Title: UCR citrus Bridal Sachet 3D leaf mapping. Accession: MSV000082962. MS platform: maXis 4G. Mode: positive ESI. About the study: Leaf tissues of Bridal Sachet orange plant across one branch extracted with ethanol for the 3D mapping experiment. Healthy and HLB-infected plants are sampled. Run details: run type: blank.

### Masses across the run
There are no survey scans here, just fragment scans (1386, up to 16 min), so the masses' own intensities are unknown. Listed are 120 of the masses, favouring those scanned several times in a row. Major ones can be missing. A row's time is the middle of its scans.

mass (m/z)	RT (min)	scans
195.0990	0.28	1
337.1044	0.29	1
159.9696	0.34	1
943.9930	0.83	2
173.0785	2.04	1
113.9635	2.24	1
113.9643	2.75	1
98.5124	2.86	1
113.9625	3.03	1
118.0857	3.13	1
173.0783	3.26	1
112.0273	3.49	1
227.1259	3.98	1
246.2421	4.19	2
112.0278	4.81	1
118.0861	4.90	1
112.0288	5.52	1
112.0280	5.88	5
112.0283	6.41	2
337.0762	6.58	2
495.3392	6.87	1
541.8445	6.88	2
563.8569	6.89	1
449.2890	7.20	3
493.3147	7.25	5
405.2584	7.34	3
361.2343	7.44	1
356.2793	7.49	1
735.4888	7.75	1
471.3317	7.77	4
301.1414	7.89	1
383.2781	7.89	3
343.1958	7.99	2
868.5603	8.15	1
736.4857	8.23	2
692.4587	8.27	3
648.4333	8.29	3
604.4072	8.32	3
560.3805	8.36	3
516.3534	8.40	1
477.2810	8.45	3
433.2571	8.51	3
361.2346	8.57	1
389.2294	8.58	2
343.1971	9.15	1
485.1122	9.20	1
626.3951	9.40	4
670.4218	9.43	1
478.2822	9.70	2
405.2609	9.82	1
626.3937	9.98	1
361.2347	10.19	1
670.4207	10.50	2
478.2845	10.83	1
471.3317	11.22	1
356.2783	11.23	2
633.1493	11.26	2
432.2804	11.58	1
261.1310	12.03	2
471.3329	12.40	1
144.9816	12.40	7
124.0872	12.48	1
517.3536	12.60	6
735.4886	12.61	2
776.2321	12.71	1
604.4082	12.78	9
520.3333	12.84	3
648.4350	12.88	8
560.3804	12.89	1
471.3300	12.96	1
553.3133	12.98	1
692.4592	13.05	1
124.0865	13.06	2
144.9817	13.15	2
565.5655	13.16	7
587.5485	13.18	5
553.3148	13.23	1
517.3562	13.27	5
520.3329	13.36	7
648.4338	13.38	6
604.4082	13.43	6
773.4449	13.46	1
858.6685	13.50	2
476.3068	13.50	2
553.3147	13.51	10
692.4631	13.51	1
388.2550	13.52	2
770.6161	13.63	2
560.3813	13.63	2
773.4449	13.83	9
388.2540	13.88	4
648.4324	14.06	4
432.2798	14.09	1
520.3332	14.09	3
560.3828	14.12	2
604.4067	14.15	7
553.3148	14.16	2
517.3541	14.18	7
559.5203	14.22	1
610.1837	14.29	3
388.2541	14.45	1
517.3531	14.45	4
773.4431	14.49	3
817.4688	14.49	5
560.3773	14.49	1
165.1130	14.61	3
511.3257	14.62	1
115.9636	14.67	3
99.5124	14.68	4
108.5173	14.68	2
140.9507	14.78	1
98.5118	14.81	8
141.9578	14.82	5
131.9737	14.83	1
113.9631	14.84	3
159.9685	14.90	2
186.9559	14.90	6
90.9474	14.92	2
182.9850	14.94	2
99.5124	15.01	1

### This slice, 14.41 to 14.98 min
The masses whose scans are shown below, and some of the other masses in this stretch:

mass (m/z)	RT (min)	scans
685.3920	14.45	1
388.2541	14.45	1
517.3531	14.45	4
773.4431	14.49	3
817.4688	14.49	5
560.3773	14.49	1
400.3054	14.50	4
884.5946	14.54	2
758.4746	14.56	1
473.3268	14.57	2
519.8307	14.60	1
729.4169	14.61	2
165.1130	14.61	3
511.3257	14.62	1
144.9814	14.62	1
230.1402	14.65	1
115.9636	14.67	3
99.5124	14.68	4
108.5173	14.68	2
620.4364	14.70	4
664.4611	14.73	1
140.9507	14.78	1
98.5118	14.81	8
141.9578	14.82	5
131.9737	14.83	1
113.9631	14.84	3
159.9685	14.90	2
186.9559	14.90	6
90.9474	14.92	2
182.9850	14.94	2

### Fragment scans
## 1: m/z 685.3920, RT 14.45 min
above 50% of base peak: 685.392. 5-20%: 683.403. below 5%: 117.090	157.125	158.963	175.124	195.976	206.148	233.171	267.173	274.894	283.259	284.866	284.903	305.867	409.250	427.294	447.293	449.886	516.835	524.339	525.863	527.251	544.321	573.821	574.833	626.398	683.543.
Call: The ion is C34H62KO11+. Another ion of the same compound would help confirm this.

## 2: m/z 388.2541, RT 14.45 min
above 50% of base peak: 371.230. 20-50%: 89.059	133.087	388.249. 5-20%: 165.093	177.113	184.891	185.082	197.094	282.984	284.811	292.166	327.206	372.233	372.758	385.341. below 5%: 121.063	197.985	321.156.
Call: Likely Octaethylene glycol, OCCOCCOCCOCCOCCOCCOCCOCCO (C16H34O9, [M+NH4]+). Estimated probability 0.76. Likely class: Organooxygen compounds.
Candidates for C16H34O9 [M+NH4]+, with the chance of each:
  Octaethylene glycol, OCCOCCOCCOCCOCCOCCOCCOCCO 76%
  something else 24%
Peaks:
  m/z 89.059 C4H9O2+ (piece *CCOCCO)
  m/z 121.063 C8H9O+
  m/z 197.094 C14H13O+
  m/z 371.230 C16H35O9+ (NH3 lost)
  m/z 388.249 precursor

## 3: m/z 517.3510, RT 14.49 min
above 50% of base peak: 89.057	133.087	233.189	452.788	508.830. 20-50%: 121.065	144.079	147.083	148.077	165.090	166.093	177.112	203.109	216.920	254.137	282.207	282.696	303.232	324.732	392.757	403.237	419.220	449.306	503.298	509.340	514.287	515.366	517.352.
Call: Best ion formula, uncertain: C31H49O6+. Some main peaks are unassigned, so the spectrum may be mixed.

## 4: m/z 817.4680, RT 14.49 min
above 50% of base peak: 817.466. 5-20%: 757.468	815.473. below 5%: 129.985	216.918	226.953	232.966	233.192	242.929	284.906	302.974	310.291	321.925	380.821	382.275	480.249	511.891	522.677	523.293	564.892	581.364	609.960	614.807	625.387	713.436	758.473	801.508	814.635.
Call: Best ion formula, uncertain: C40H74KO14+. Another ion of the same compound would help confirm this.

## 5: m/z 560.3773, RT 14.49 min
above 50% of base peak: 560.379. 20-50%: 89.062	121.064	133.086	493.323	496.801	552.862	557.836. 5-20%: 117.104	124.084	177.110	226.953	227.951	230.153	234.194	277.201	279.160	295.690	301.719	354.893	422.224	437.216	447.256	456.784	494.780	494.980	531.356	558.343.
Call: Best ion formula, uncertain: C29H54NO9+. This spectrum alone may not be enough to confirm it.

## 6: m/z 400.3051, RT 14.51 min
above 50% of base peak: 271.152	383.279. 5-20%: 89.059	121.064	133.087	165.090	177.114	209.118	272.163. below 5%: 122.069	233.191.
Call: Tentatively Triton X-45(n=4), CC(C)(C)CC(C)(C)c1ccc(OCCOCCOCCOCCO)cc1 (C22H38O5, [M+NH4]+). Estimated probability 0.67. Likely class: Benzene and substituted derivatives.
Candidates for C22H38O5 [M+NH4]+, with the chance of each:
  Triton X-45(n=4), CC(C)(C)CC(C)(C)c1ccc(OCCOCCOCCOCCO)cc1 67%
  CCCCCC(C)(C)c1ccc(OCCOCCOCCOCCO)cc1 3%
  something else 30%
Peaks:
  m/z 121.064 C8H9O+
  m/z 209.118 C12H17O3+
  m/z 271.152 C14H23O5+
  m/z 383.279 C22H39O5+ (NH3 lost)

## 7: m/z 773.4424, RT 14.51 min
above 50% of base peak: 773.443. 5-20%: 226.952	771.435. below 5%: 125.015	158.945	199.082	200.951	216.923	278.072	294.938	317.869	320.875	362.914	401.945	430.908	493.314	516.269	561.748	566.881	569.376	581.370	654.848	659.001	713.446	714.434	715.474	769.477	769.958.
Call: Best ion formula, uncertain: C41H66NaO12+. This scan alone may not settle the call.

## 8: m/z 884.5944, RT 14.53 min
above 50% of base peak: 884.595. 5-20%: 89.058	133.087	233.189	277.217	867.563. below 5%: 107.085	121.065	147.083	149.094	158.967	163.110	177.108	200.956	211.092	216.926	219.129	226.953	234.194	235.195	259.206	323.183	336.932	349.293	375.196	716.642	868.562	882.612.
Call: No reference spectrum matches. No formula scored well. Losses from the precursor: NH3 to 867.563. Small ions: 107.085 C8H11+, 89.058 C4H9O2+. Commonly read as 89.058 (polyethylene glycol unit), though other structures fit.

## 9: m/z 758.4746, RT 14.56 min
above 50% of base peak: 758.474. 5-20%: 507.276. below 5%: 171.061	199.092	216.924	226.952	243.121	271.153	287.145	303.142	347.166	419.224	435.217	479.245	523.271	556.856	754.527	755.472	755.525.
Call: The ion is C32H72NO18+. Another ion of the same compound would help confirm this.

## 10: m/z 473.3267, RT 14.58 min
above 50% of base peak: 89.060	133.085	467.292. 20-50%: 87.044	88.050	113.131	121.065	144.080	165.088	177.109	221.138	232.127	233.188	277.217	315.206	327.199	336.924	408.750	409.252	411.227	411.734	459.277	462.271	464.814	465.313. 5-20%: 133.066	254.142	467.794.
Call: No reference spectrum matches. No formula scored well. Small ions: 113.131 C8H17+, 89.060 C4H9O2+, 87.044 C4H7O2+. Commonly read as 89.060 (polyethylene glycol unit), though other structures fit.

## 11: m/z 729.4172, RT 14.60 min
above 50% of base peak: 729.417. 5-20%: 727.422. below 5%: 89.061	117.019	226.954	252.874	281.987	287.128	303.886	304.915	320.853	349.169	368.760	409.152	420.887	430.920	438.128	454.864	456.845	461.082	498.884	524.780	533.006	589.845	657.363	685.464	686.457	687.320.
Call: Best ion formula, uncertain: C39H62NaO11+. This scan alone may not settle the call.

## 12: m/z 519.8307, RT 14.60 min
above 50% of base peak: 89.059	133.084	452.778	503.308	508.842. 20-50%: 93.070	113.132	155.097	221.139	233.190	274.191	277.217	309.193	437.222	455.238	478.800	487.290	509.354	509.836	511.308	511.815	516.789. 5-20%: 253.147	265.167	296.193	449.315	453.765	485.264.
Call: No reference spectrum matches. No formula scored well. Small ions: 113.132 C8H17+, 93.070 C7H9+, 89.059 C4H9O2+. Commonly read as 89.059 (polyethylene glycol unit), though other structures fit.

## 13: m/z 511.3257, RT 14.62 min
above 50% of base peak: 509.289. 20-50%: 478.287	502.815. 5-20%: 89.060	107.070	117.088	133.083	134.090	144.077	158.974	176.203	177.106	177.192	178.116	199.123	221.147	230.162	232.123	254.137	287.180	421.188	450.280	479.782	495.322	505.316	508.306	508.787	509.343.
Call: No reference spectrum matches. No formula scored well. Small ions: 107.070 C4H11O3+, 89.060 C4H9O2+.

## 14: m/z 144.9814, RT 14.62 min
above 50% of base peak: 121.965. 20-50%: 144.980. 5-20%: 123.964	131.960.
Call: Reads as inorganic or metal-containing ion. Estimated probability 0.80.

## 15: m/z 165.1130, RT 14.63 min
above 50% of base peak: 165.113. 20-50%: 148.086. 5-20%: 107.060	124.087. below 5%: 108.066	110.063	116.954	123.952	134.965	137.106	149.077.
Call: The ion is C8H13N4+. This scan alone may not settle the call. Estimated probability 0.98.
Candidates for C8H12N4 [M+H]+, with the chance of each:
  N'-(2,6-dimethylpyrimidin-4-yl)ethanimidamide, CC(N)=Nc1cc(C)nc(C)n1 6%
  CC1=NC(C)=NC(C)=NC(C)=N1 (in silico) 6%
  N'-(4,6-dimethylpyrimidin-2-yl)ethanimidamide, CC(N)=Nc1nc(C)cc(C)n1 5%
  something else 83%
Peaks:
  m/z 107.060 C6H7N2+ (C2H6N2 lost)
  m/z 124.087 C6H10N3+ (C2H3N lost)
  m/z 148.086 C8H10N3+ (NH3 lost)
  m/z 165.113 precursor

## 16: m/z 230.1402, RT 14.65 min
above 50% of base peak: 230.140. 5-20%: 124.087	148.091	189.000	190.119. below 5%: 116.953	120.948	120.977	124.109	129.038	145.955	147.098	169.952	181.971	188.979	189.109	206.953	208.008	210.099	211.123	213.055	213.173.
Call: The ion is C12H16N5+. This scan alone may not settle the call.

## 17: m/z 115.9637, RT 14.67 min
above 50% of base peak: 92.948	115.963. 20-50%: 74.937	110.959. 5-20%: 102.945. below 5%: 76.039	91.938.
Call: Reads as inorganic or metal-containing ion. Estimated probability 0.80.

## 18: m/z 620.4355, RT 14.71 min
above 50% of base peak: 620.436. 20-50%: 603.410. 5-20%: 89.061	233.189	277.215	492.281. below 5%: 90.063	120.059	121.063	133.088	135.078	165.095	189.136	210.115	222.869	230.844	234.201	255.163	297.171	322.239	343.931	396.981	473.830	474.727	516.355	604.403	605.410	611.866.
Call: Best ion formula, uncertain: C32H62NO10+. Estimated probability 0.57.
Candidates for C32H58O10 [M+NH4]+, with the chance of each:
  CCCCCCCCc1ccc(OCCOCCOCCOCCOCCOCCOCCOCCOCCO)cc1 32%
  something else 68%
Peaks:
  m/z 89.061 C4H9O2+
  m/z 121.063 C8H9O+
  m/z 135.078 C9H11O+
  m/z 277.215 C18H29O2+
  m/z 322.239 C19H32NO3+
  m/z 492.281 C23H42NO10+
  m/z 516.355 C27H50NO8+
  m/z 603.410 C32H59O10+ (NH3 lost)
  m/z 604.403 C31H58NO10+ (CH4 lost)
  m/z 620.436 precursor

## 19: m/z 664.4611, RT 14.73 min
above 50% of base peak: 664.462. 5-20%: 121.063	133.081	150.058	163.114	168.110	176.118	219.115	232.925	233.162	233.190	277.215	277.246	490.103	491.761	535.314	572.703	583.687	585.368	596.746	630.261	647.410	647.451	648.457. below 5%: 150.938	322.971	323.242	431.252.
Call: Best ion formula, uncertain: C34H66NO11+. This scan alone may not settle the call.

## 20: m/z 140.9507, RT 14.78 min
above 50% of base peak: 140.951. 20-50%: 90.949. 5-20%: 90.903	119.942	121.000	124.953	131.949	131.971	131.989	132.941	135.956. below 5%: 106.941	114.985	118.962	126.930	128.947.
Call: Reads as inorganic or metal-containing ion. This scan alone may not settle the call. Estimated probability 0.76.

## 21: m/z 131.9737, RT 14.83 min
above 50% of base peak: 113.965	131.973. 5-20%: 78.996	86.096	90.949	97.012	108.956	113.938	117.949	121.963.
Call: Reads as inorganic or metal-containing ion. Estimated probability 0.80.

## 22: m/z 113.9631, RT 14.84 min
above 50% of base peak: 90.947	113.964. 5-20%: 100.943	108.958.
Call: Reads as inorganic or metal-containing ion. Estimated probability 0.80.

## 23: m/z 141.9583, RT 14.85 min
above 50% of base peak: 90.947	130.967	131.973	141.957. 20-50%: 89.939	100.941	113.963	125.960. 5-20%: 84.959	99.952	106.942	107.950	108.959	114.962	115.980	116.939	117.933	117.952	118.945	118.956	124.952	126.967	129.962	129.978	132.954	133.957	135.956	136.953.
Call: Reads as inorganic or metal-containing ion. Estimated probability 0.80.

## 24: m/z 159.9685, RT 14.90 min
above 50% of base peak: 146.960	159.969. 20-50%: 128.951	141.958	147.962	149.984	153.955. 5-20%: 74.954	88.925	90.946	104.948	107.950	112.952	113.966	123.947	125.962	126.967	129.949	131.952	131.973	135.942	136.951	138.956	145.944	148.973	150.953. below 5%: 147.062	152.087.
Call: Reads as inorganic or metal-containing ion. Estimated probability 0.80.

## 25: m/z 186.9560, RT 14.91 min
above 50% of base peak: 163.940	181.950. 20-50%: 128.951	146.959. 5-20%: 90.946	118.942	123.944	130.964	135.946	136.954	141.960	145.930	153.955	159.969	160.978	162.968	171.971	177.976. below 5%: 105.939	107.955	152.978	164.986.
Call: Reads as inorganic or metal-containing ion. Estimated probability 0.80.

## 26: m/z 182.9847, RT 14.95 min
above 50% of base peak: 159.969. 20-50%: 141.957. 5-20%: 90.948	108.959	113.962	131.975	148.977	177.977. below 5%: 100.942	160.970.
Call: Reads as inorganic or metal-containing ion. Estimated probability 0.80.

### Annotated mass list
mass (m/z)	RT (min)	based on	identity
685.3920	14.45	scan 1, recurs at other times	probably C34H62KO11+ (perhaps background, or a peak's tail)
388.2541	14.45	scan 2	likely Octaethylene glycol, C16H34O9 [M+NH4]+, usually a lab contaminant
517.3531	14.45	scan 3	tentatively C31H49O6+ (the spectrum may be mixed)
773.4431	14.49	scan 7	tentatively C41H66NaO12+
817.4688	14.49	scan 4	tentatively C40H74KO14+
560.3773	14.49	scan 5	tentatively C29H54NO9+
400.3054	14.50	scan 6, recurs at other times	tentatively Triton X-45(n=4), C22H38O5 [M+NH4]+, usually a lab contaminant (perhaps background, or a peak's tail)
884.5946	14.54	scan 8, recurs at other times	unlabelled (perhaps background, or a peak's tail)
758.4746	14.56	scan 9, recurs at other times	probably C32H72NO18+ (perhaps background, or a peak's tail)
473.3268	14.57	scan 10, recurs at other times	unlabelled (perhaps background, or a peak's tail)
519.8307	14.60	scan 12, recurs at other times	unlabelled (perhaps background, or a peak's tail)
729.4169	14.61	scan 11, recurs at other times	tentatively C39H62NaO11+ (perhaps background, or a peak's tail)
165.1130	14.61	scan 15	probably C8H13N4+
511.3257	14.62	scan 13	unlabelled
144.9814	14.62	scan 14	probably an inorganic or metal-containing ion
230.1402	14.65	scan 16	probably C12H16N5+
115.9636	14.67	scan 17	probably an inorganic or metal-containing ion
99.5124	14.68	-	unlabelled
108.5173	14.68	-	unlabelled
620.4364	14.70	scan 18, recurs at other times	tentatively C32H62NO10+ (perhaps background, or a peak's tail)
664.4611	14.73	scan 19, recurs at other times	tentatively C34H66NO11+ (perhaps background, or a peak's tail)
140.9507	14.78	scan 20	probably an inorganic or metal-containing ion
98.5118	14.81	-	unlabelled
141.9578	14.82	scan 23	probably an inorganic or metal-containing ion
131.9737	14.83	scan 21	probably an inorganic or metal-containing ion
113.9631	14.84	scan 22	probably an inorganic or metal-containing ion
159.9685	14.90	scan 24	probably an inorganic or metal-containing ion
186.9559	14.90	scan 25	probably an inorganic or metal-containing ion
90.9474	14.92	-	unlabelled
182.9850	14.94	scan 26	probably an inorganic or metal-containing ion